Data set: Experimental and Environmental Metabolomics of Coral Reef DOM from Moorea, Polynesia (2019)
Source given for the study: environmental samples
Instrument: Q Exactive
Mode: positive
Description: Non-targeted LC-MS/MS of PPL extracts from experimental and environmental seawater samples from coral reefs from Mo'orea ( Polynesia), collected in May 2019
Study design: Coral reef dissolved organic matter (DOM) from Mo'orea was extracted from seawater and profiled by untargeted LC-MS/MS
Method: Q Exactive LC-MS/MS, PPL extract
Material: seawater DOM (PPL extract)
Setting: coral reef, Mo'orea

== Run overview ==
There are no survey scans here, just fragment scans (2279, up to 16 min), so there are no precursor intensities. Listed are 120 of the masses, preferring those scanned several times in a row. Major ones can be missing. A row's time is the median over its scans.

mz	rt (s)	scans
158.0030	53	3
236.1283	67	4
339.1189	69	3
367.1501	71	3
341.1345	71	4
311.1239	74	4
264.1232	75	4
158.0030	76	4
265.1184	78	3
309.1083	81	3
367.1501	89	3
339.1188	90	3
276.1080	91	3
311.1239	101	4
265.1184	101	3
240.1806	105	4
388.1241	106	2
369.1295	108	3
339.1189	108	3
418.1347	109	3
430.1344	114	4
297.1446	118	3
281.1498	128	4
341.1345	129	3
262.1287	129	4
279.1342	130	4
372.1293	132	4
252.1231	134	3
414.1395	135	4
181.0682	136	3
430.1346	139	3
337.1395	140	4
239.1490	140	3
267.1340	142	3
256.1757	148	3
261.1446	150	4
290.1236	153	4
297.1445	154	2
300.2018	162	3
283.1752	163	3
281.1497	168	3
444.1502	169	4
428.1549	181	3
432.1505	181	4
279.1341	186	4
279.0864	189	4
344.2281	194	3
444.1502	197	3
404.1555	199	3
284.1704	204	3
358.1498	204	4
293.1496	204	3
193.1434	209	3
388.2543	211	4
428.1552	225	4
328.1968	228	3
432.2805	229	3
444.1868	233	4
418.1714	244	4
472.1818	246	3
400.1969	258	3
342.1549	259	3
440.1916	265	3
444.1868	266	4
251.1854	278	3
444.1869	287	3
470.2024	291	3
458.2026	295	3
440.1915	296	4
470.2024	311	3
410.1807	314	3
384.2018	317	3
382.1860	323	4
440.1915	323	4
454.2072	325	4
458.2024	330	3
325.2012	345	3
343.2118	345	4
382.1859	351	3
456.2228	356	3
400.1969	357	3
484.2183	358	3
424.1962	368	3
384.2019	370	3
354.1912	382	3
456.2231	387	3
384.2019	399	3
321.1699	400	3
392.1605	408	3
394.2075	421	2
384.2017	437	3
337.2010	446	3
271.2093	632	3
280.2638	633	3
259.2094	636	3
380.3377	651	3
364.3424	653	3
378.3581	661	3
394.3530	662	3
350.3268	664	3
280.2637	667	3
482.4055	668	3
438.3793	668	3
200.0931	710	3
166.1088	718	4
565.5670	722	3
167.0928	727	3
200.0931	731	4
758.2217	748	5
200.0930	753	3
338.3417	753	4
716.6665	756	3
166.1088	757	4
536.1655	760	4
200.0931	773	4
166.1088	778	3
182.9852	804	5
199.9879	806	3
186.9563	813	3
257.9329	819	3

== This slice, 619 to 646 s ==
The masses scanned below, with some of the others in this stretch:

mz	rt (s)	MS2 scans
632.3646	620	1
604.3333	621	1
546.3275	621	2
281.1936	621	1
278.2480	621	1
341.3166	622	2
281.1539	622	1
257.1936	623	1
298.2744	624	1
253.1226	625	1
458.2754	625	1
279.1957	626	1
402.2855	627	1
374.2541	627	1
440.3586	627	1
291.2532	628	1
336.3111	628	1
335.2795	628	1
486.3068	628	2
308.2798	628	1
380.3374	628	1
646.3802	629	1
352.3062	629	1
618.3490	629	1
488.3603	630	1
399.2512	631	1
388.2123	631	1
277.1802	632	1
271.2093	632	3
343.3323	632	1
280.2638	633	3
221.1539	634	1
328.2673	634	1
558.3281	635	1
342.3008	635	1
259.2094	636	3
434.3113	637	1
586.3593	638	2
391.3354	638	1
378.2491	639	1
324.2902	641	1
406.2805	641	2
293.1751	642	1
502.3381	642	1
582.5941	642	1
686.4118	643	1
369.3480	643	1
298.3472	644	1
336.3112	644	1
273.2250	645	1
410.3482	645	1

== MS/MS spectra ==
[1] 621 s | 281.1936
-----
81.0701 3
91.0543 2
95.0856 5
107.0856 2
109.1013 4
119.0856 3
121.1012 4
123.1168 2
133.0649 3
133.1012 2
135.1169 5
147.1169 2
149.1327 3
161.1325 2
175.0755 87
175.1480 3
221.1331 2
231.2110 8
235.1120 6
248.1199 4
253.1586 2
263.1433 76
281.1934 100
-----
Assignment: Fragments with one fitting formula: 135.1169 C10H15+, 95.0856 C7H11+.

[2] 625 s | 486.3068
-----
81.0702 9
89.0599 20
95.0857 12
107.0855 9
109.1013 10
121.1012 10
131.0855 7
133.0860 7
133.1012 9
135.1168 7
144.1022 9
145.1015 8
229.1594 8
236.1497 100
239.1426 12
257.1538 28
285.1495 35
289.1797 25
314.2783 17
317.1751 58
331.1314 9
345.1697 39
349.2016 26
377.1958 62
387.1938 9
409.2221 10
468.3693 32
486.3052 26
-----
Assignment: Tentative composition C25H44NO8+. A better scan would help confirm this.

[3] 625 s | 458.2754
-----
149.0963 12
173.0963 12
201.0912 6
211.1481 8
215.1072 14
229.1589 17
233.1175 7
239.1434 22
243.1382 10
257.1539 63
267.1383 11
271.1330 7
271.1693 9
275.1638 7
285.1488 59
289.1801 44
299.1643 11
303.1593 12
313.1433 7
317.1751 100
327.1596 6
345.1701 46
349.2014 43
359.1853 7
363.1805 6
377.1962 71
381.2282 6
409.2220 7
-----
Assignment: C23H40NO8+; most likely C23H36O8 as [M+NH4]+. No structure assigned. Much of the strong signal is not assigned to this ion.

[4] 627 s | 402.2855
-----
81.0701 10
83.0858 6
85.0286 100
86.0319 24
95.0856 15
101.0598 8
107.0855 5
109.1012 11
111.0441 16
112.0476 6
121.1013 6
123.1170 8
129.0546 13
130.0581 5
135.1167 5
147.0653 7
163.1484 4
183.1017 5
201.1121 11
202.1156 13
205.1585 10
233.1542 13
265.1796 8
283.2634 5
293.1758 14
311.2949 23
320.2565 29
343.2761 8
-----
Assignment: C21H40NO6+; most likely C21H36O6 as [M+NH4]+. No structure assigned. A better scan would help confirm this. (p = 0.84).
Peak assignments: m/z 81.0701 C6H9+; m/z 83.0858 C6H11+; m/z 85.0286 C4H5O2+; m/z 95.0856 C7H11+; m/z 101.0598 C5H9O2+; m/z 107.0855 C8H11+; m/z 109.1012 C8H13+; m/z 111.0441 C6H7O2+; m/z 121.1013 C9H13+; m/z 123.1170 C9H15+; m/z 129.0546 C6H9O3+; m/z 135.1167 C10H15+; m/z 147.0653 C6H11O4+; m/z 163.1484 C12H19+; m/z 183.1017 C10H15O3+; m/z 201.1121 C10H17O4+; m/z 205.1585 C14H21O+; m/z 283.2634 C18H35O2+; m/z 311.2949 C20H39O2+ (loss of CHNO4)

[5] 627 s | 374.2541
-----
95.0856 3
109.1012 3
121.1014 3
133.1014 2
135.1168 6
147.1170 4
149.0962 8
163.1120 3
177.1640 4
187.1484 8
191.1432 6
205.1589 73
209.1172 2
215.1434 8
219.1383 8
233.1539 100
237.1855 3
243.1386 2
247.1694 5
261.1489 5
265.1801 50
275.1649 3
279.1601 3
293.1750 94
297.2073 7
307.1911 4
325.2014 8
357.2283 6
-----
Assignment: C19H36NO6+; most likely C19H32O6 as [M+NH4]+. No structure assigned. (p = 0.99).
Peak assignments: m/z 135.1168 C10H15+; m/z 149.0962 C10H13O+; m/z 177.1640 C13H21+; m/z 187.1484 C14H19+; m/z 191.1432 C13H19O+; m/z 205.1589 C14H21O+; m/z 247.1694 C16H23O2+; m/z 261.1489 C16H21O3+; m/z 265.1801 C16H25O3+; m/z 293.1750 C17H25O4+; m/z 297.2073 C17H29O4+ (loss of C2H7NO2); m/z 325.2014 C18H29O5+; m/z 357.2283 C19H33O6+ (loss of NH3)

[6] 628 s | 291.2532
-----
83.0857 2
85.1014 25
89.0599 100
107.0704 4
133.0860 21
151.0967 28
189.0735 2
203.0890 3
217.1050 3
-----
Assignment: Tentatively 2-[2-(2-decoxyethoxy)ethoxy]ethanol, CCCCCCCCCCOCCOCCOCCO or a related isomer (C16H34O4, [M+H]+). (p = 0.55).
Peak assignments: m/z 85.1014 C6H13+; m/z 107.0704 C4H11O3+; m/z 151.0967 C6H15O4+

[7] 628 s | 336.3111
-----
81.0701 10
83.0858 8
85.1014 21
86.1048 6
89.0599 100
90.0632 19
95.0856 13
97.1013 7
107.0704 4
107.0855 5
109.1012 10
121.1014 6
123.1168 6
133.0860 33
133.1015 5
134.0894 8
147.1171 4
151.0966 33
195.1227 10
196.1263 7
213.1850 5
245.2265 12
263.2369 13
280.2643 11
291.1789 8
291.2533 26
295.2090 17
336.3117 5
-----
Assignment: Likely Triethylene Glycol Monododecyl Ether, CCCCCCCCCCCCOCCOCCOCCO or a close isomer (C18H38O4, [M+NH4]+). (p = 0.85).
Candidates for C18H38O4 [M+NH4]+, with the chance of each: 0.42 Triethylene Glycol Monododecyl Ether, CCCCCCCCCCCCOCCOCCOCCO; 0.58 not listed
Peak assignments: m/z 81.0701 C6H9+; m/z 83.0858 C6H11+; m/z 85.1014 C6H13+; m/z 95.0856 C7H11+; m/z 97.1013 C7H13+; m/z 107.0704 C4H11O3+; m/z 107.0855 C8H11+; m/z 109.1012 C8H13+; m/z 121.1014 C9H13+; m/z 123.1168 C9H15+; m/z 133.1015 C10H13+; m/z 151.0966 C6H15O4+; m/z 291.2533 C16H35O4+ (loss of C2H7N); m/z 336.3117 C18H42NO4+ precursor

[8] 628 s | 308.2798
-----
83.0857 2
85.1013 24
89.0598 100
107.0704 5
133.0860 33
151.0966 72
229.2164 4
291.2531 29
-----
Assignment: Elutes with scan 6, and together they fit one molecule, C16H34O4, as [M+H]+ there and [M+NH4]+ here. Tentatively 2-[2-(2-decoxyethoxy)ethoxy]ethanol, CCCCCCCCCCOCCOCCOCCO or a related isomer (C16H34O4, [M+NH4]+). (p = 0.56). Likely class: Organooxygen compounds.
Peak assignments: m/z 85.1013 C6H13+; m/z 107.0704 C4H11O3+; m/z 151.0966 C6H15O4+; m/z 291.2531 C16H35O4+ (loss of NH3)

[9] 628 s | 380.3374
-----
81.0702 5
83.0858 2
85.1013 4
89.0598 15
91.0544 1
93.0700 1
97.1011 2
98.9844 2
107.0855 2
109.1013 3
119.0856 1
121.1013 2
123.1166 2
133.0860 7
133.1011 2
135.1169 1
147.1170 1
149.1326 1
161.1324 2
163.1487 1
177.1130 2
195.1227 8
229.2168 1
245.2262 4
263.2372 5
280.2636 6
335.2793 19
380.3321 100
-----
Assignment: Precursor loses C2H7N to 335.2793. Fragments with one fitting formula: 163.1487 C12H19+, 161.1324 C12H17+, 149.1326 C11H17+, 147.1170 C11H15+, 135.1169 C10H15+, 133.1011 C10H13+, 133.0860 C6H13O3+, 123.1166 C9H15+, 121.1013 C9H13+, 119.0856 C9H11+, 109.1013 C8H13+, 107.0855 C8H11+, 97.1011 C7H13+, 93.0700 C7H9+, 91.0544 C7H7+, 89.0598 C4H9O2+, 85.1013 C6H13+, 83.0858 C6H11+, 81.0702 C6H9+. Possible markers: 133.0860 (polyethylene glycol unit), 89.0598 (polyethylene glycol unit).

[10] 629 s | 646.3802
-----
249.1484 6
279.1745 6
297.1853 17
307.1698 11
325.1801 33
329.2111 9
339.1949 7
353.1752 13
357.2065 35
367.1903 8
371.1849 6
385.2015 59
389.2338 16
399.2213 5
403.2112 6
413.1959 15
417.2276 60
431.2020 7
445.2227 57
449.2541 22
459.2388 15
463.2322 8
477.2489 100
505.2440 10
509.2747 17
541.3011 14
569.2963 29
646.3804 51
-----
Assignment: Tentative composition C32H56NO12+. A better scan would help confirm this. Much of the strong signal is not assigned to this ion.

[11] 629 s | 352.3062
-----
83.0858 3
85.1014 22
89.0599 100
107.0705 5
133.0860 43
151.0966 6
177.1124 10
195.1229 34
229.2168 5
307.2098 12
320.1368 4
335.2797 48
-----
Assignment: Precursor loses NH3 to 335.2797. Fragments with one fitting formula: 151.0966 C6H15O4+, 133.0860 C6H13O3+, 89.0599 C4H9O2+, 85.1014 C6H13+. Possible markers: 133.0860 (polyethylene glycol unit), 89.0599 (polyethylene glycol unit).

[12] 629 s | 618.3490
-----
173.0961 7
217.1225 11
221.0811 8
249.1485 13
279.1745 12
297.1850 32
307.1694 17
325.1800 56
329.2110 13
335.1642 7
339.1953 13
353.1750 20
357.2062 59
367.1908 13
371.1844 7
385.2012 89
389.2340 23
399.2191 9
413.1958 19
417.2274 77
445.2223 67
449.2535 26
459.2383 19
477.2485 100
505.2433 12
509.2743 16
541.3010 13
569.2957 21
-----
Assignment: Composition C30H52NO12+; not identified further. A better scan would help confirm this. Much of the strong signal is not assigned to this ion.

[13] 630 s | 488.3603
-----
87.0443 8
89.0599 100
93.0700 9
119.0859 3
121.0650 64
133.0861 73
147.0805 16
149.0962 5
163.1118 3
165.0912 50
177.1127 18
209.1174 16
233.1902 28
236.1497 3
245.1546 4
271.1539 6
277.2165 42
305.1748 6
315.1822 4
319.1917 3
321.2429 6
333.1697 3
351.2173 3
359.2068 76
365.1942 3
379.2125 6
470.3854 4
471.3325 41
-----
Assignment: Likely CC(C)(C)CC(C)(C)c1ccc(OCCOCCOCCOCCOCCOCCO)cc1 (C26H46O7, [M+NH4]+). (p = 0.77). Likely class: Benzene and substituted derivatives.
Candidates for C26H46O7 [M+NH4]+, with the chance of each: 0.77 CC(C)(C)CC(C)(C)c1ccc(OCCOCCOCCOCCOCCOCCO)cc1; 0.23 not listed
Peak assignments: m/z 87.0443 C4H7O2+; m/z 93.0700 C7H9+; m/z 121.0650 C8H9O+; m/z 147.0805 C10H11O+; m/z 149.0962 C10H13O+; m/z 165.0912 C10H13O2+; m/z 209.1174 C12H17O3+; m/z 233.1902 C16H25O+; m/z 271.1539 C14H23O5+; m/z 359.2068 C18H31O7+; m/z 471.3325 C26H47O7+ (loss of NH3)

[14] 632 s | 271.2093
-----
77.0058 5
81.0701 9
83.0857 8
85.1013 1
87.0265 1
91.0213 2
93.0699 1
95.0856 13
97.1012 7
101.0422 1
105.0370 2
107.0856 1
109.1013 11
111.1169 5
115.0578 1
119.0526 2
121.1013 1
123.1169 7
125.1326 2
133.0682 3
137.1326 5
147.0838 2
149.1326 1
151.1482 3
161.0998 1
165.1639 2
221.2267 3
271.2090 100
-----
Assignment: C16H31OS+; most likely C16H30OS as [M+H]+. No structure assigned. (p = 0.88).
Peak assignments: m/z 77.0058 C2H5OS+; m/z 81.0701 C6H9+; m/z 83.0857 C6H11+; m/z 85.1013 C6H13+; m/z 87.0265 C4H7S+; m/z 91.0213 C3H7OS+; m/z 93.0699 C7H9+; m/z 95.0856 C7H11+; m/z 97.1012 C7H13+; m/z 101.0422 C5H9S+; m/z 105.0370 C4H9OS+; m/z 107.0856 C8H11+; m/z 109.1013 C8H13+; m/z 111.1169 C8H15+; m/z 115.0578 C6H11S+; m/z 119.0526 C5H11OS+; m/z 121.1013 C9H13+; m/z 123.1169 C9H15+; m/z 125.1326 C9H17+; m/z 133.0682 C6H13OS+; m/z 137.1326 C10H17+; m/z 147.0838 C7H15OS+; m/z 149.1326 C11H17+; m/z 151.1482 C11H19+; m/z 161.0998 C8H17OS+; m/z 165.1639 C12H21+; m/z 221.2267 C16H29+ (loss of H2OS); m/z 271.2090 C16H31OS+ precursor

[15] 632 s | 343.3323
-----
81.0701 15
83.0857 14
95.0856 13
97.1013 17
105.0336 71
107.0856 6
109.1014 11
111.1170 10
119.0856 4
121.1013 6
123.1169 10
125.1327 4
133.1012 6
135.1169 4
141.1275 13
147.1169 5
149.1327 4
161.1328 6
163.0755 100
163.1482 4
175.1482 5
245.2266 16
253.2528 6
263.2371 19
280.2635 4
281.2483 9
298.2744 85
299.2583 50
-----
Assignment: Ranked ion formulas (unconfirmed): C20H43N2O2+, score 0.36. Precursor loses C2H7N to 298.2744. Fragments with one fitting formula: 141.1275 C9H17O+, 133.1012 C10H13+, 123.1169 C9H15+, 121.1013 C9H13+, 111.1170 C8H15+, 109.1014 C8H13+, 107.0856 C8H11+, 97.1013 C7H13+, 95.0856 C7H11+, 83.0857 C6H11+, 81.0701 C6H9+.

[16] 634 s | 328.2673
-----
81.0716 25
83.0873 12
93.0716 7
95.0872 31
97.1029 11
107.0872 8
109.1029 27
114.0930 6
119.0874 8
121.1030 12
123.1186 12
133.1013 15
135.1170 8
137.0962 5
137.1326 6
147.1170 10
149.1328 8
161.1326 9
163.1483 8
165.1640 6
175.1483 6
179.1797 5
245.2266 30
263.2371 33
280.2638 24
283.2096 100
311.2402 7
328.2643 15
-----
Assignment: Precursor loses C2H7N to 283.2096, CH4S to 280.2638. Fragments with one fitting formula: 165.1640 C12H21+, 137.1326 C10H17+.

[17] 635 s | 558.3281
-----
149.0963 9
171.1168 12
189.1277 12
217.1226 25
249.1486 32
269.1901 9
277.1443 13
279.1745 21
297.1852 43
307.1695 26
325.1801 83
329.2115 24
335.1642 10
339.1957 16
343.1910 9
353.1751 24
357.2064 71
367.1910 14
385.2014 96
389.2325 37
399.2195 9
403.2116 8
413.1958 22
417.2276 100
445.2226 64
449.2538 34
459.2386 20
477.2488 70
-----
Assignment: Fragments with one fitting formula: 171.1168 C13H15+, 149.0963 C10H13O+.

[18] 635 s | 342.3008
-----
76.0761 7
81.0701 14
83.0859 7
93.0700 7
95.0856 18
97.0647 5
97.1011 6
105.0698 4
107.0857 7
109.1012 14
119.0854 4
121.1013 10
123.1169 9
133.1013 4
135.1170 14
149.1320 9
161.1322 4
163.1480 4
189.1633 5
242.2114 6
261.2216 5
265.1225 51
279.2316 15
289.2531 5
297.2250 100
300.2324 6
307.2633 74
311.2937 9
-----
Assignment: C20H40NO3+; most likely C20H36O3 as [M+NH4]+. No structure assigned. A better scan would help confirm this. (p = 0.86).
Peak assignments: m/z 81.0701 C6H9+; m/z 83.0859 C6H11+; m/z 93.0700 C7H9+; m/z 95.0856 C7H11+; m/z 97.0647 C6H9O+; m/z 97.1011 C7H13+; m/z 107.0857 C8H11+; m/z 109.1012 C8H13+; m/z 121.1013 C9H13+; m/z 123.1169 C9H15+; m/z 135.1170 C10H15+; m/z 149.1320 C11H17+; m/z 163.1480 C12H19+; m/z 242.2114 C14H28NO2+; m/z 261.2216 C18H29O+; m/z 279.2316 C18H31O2+; m/z 289.2531 C20H33O+ (loss of 2 H2O + NH3); m/z 307.2633 C20H35O2+ (loss of H2O + NH3)

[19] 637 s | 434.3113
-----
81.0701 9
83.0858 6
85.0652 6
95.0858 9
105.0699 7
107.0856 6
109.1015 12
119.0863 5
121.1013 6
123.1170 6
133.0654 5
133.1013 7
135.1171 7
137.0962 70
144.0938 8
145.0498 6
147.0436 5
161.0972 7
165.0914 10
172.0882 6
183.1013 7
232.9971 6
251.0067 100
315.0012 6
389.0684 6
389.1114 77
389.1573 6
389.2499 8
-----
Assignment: Composition C22H44NO7+; not identified further. A better scan would help confirm this.

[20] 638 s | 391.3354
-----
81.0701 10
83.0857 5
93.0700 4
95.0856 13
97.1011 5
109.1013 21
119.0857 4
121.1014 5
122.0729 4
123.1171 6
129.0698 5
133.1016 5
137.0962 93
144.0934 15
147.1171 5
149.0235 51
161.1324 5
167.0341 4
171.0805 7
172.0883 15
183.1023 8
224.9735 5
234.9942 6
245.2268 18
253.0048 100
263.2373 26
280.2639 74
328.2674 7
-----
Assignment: Fragments with one fitting formula: 161.1324 C12H17+, 137.0962 C9H13O+, 123.1171 C9H15+, 121.1014 C9H13+, 109.1013 C8H13+, 97.1011 C7H13+, 95.0856 C7H11+, 81.0701 C6H9+.

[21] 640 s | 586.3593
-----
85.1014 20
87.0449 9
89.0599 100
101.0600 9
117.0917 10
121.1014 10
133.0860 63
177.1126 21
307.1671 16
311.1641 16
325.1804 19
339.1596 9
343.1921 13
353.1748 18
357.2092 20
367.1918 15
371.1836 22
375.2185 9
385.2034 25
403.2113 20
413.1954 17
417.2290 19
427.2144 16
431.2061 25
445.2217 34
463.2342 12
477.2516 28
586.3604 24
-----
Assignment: Tentative composition C30H52NO10+. A better scan would help confirm this.

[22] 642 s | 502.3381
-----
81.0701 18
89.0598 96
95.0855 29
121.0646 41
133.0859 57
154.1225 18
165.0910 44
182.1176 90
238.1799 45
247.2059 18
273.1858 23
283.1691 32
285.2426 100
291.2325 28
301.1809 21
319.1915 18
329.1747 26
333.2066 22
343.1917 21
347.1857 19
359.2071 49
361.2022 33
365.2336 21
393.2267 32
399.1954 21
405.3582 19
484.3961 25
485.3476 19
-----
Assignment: Tentative composition C26H48NO8+. (p = 0.54).
Peak assignments: m/z 81.0701 C6H9+; m/z 89.0598 C4H9O2+; m/z 95.0855 C7H11+; m/z 121.0646 C8H9O+; m/z 133.0859 C6H13O3+; m/z 154.1225 C9H16NO+; m/z 165.0910 C10H13O2+; m/z 182.1176 C10H16NO2+; m/z 238.1799 C14H24NO2+; m/z 247.2059 C17H27O+; m/z 273.1858 C18H25O2+; m/z 285.2426 C17H33O3+; m/z 291.2325 C19H31O2+; m/z 359.2071 C18H31O7+

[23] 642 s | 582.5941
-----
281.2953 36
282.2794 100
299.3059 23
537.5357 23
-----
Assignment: C36H76N3O2+; most likely C36H72N2O2 as [M+NH4]+. No structure assigned. (p = 0.76).
Candidates for C36H72N2O2 [M+NH4]+, with the chance of each: 0.62 N-[2-(hexadecanoylamino)ethyl]octadecanamide, CCCCCCCCCCCCCCCCCC(=O)NCCNC(=O)CCCCCCCCCCCCCCC; 0.38 not listed
Peak assignments: m/z 281.2953 C18H37N2+; m/z 282.2794 C18H36NO+; m/z 299.3059 C18H39N2O+; m/z 537.5357 C34H69N2O2+ (loss of C2H7N)

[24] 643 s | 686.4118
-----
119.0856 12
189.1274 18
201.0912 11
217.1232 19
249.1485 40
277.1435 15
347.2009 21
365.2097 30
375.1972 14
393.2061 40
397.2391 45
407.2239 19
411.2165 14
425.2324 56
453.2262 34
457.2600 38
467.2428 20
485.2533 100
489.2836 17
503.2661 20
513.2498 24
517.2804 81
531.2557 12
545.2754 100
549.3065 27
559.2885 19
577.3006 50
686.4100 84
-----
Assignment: Tentative composition C30H65NNaO12S+. Another ion of the same compound would help confirm this.

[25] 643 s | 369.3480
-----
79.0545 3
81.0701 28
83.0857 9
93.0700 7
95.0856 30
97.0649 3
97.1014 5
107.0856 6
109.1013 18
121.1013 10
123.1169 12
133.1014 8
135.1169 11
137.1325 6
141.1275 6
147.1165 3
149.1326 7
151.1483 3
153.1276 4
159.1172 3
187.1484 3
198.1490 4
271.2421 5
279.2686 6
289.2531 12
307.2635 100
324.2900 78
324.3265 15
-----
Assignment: Ranked ion formulas (unconfirmed): C22H45N2O2+, score 0.36. Precursor loses CH3NO to 324.3265, C2H7N to 324.2900. Fragments with one fitting formula: 149.1326 C11H17+, 141.1275 C9H17O+, 137.1325 C10H17+, 135.1169 C10H15+, 133.1014 C10H13+, 123.1169 C9H15+, 121.1013 C9H13+, 109.1013 C8H13+, 107.0856 C8H11+, 97.1014 C7H13+, 95.0856 C7H11+, 93.0700 C7H9+, 83.0857 C6H11+, 81.0701 C6H9+.

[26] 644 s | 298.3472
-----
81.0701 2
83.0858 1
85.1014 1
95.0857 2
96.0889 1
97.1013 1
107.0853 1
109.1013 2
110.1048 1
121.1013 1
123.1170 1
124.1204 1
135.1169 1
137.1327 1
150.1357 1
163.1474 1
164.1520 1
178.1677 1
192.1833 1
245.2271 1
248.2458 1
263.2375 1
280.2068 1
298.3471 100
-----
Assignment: Tentative composition C20H44N+.

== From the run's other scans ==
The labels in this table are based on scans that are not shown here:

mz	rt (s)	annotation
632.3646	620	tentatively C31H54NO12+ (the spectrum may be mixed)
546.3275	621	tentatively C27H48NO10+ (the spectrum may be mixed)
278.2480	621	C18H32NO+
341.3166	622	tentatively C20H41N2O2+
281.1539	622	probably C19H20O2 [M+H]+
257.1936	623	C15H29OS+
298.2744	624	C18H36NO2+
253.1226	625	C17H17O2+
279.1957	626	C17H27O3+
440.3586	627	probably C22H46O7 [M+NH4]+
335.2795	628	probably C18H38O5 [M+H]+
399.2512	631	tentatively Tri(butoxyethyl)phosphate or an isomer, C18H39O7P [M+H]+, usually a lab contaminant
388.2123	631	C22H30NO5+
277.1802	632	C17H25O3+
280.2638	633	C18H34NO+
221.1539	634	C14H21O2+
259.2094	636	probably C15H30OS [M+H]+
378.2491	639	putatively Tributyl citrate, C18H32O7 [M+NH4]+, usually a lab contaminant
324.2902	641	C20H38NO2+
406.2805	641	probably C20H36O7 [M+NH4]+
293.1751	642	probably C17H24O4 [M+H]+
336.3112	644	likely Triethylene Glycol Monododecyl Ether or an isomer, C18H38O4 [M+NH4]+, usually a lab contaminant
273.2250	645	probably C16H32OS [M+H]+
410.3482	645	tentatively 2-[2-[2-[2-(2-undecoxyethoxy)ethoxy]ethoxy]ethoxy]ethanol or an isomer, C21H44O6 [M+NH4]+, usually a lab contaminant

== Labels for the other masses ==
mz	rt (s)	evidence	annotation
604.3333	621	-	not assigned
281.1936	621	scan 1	not assigned
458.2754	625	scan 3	probably C23H36O8 [M+NH4]+ (the spectrum may be mixed)
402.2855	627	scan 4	probably C21H36O6 [M+NH4]+
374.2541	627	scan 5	probably C19H32O6 [M+NH4]+
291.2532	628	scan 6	tentatively 2-[2-(2-decoxyethoxy)ethoxy]ethanol or an isomer, C16H34O4 [M+H]+, usually a lab contaminant
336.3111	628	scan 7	likely Triethylene Glycol Monododecyl Ether or an isomer, C18H38O4 [M+NH4]+, usually a lab contaminant
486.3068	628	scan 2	tentatively C25H44NO8+
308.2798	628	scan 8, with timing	probably [M+NH4]+ of the molecule that gives 291.2532 (tentatively 2-[2-(2-decoxyethoxy)ethoxy]ethanol or an isomer), usually a lab contaminant
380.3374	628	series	probably an ethoxylated polymer, one of a series with steps of C2H4O
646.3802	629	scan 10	tentatively C32H56NO12+ (the spectrum may be mixed)
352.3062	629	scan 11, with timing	probably [M+NH4]+ of the molecule that gives 335.2795 (C18H38O5)
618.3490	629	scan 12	probably C30H52NO12+ (the spectrum may be mixed)
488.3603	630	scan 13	likely CC(C)(C)CC(C)(C)c1ccc(OCCOCCOCCOCCOCCOCCO)cc1, C26H46O7 [M+NH4]+, usually a lab contaminant
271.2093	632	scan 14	probably C16H30OS [M+H]+
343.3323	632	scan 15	not assigned
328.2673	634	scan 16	not assigned
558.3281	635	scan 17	not assigned
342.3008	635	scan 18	probably C20H36O3 [M+NH4]+
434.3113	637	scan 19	probably C22H44NO7+
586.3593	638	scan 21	tentatively C30H52NO10+
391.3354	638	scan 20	not assigned
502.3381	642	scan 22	tentatively C26H48NO8+
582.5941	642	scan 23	probably C36H72N2O2 [M+NH4]+
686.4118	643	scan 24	tentatively C30H65NNaO12S+
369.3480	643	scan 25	not assigned
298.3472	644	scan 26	tentatively C20H44N+

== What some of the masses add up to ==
- At 628 s, 2 masses probably come from one molecule, tentatively 2-[2-(2-decoxyethoxy)ethoxy]ethanol or an isomer (C16H34O4), usually a lab contaminant: 291.2532 [M+H]+ and 308.2798 [M+NH4]+.
- At 628 s, 2 masses probably come from one molecule, C18H38O5: 335.2795 [M+H]+ and 352.3062 [M+NH4]+.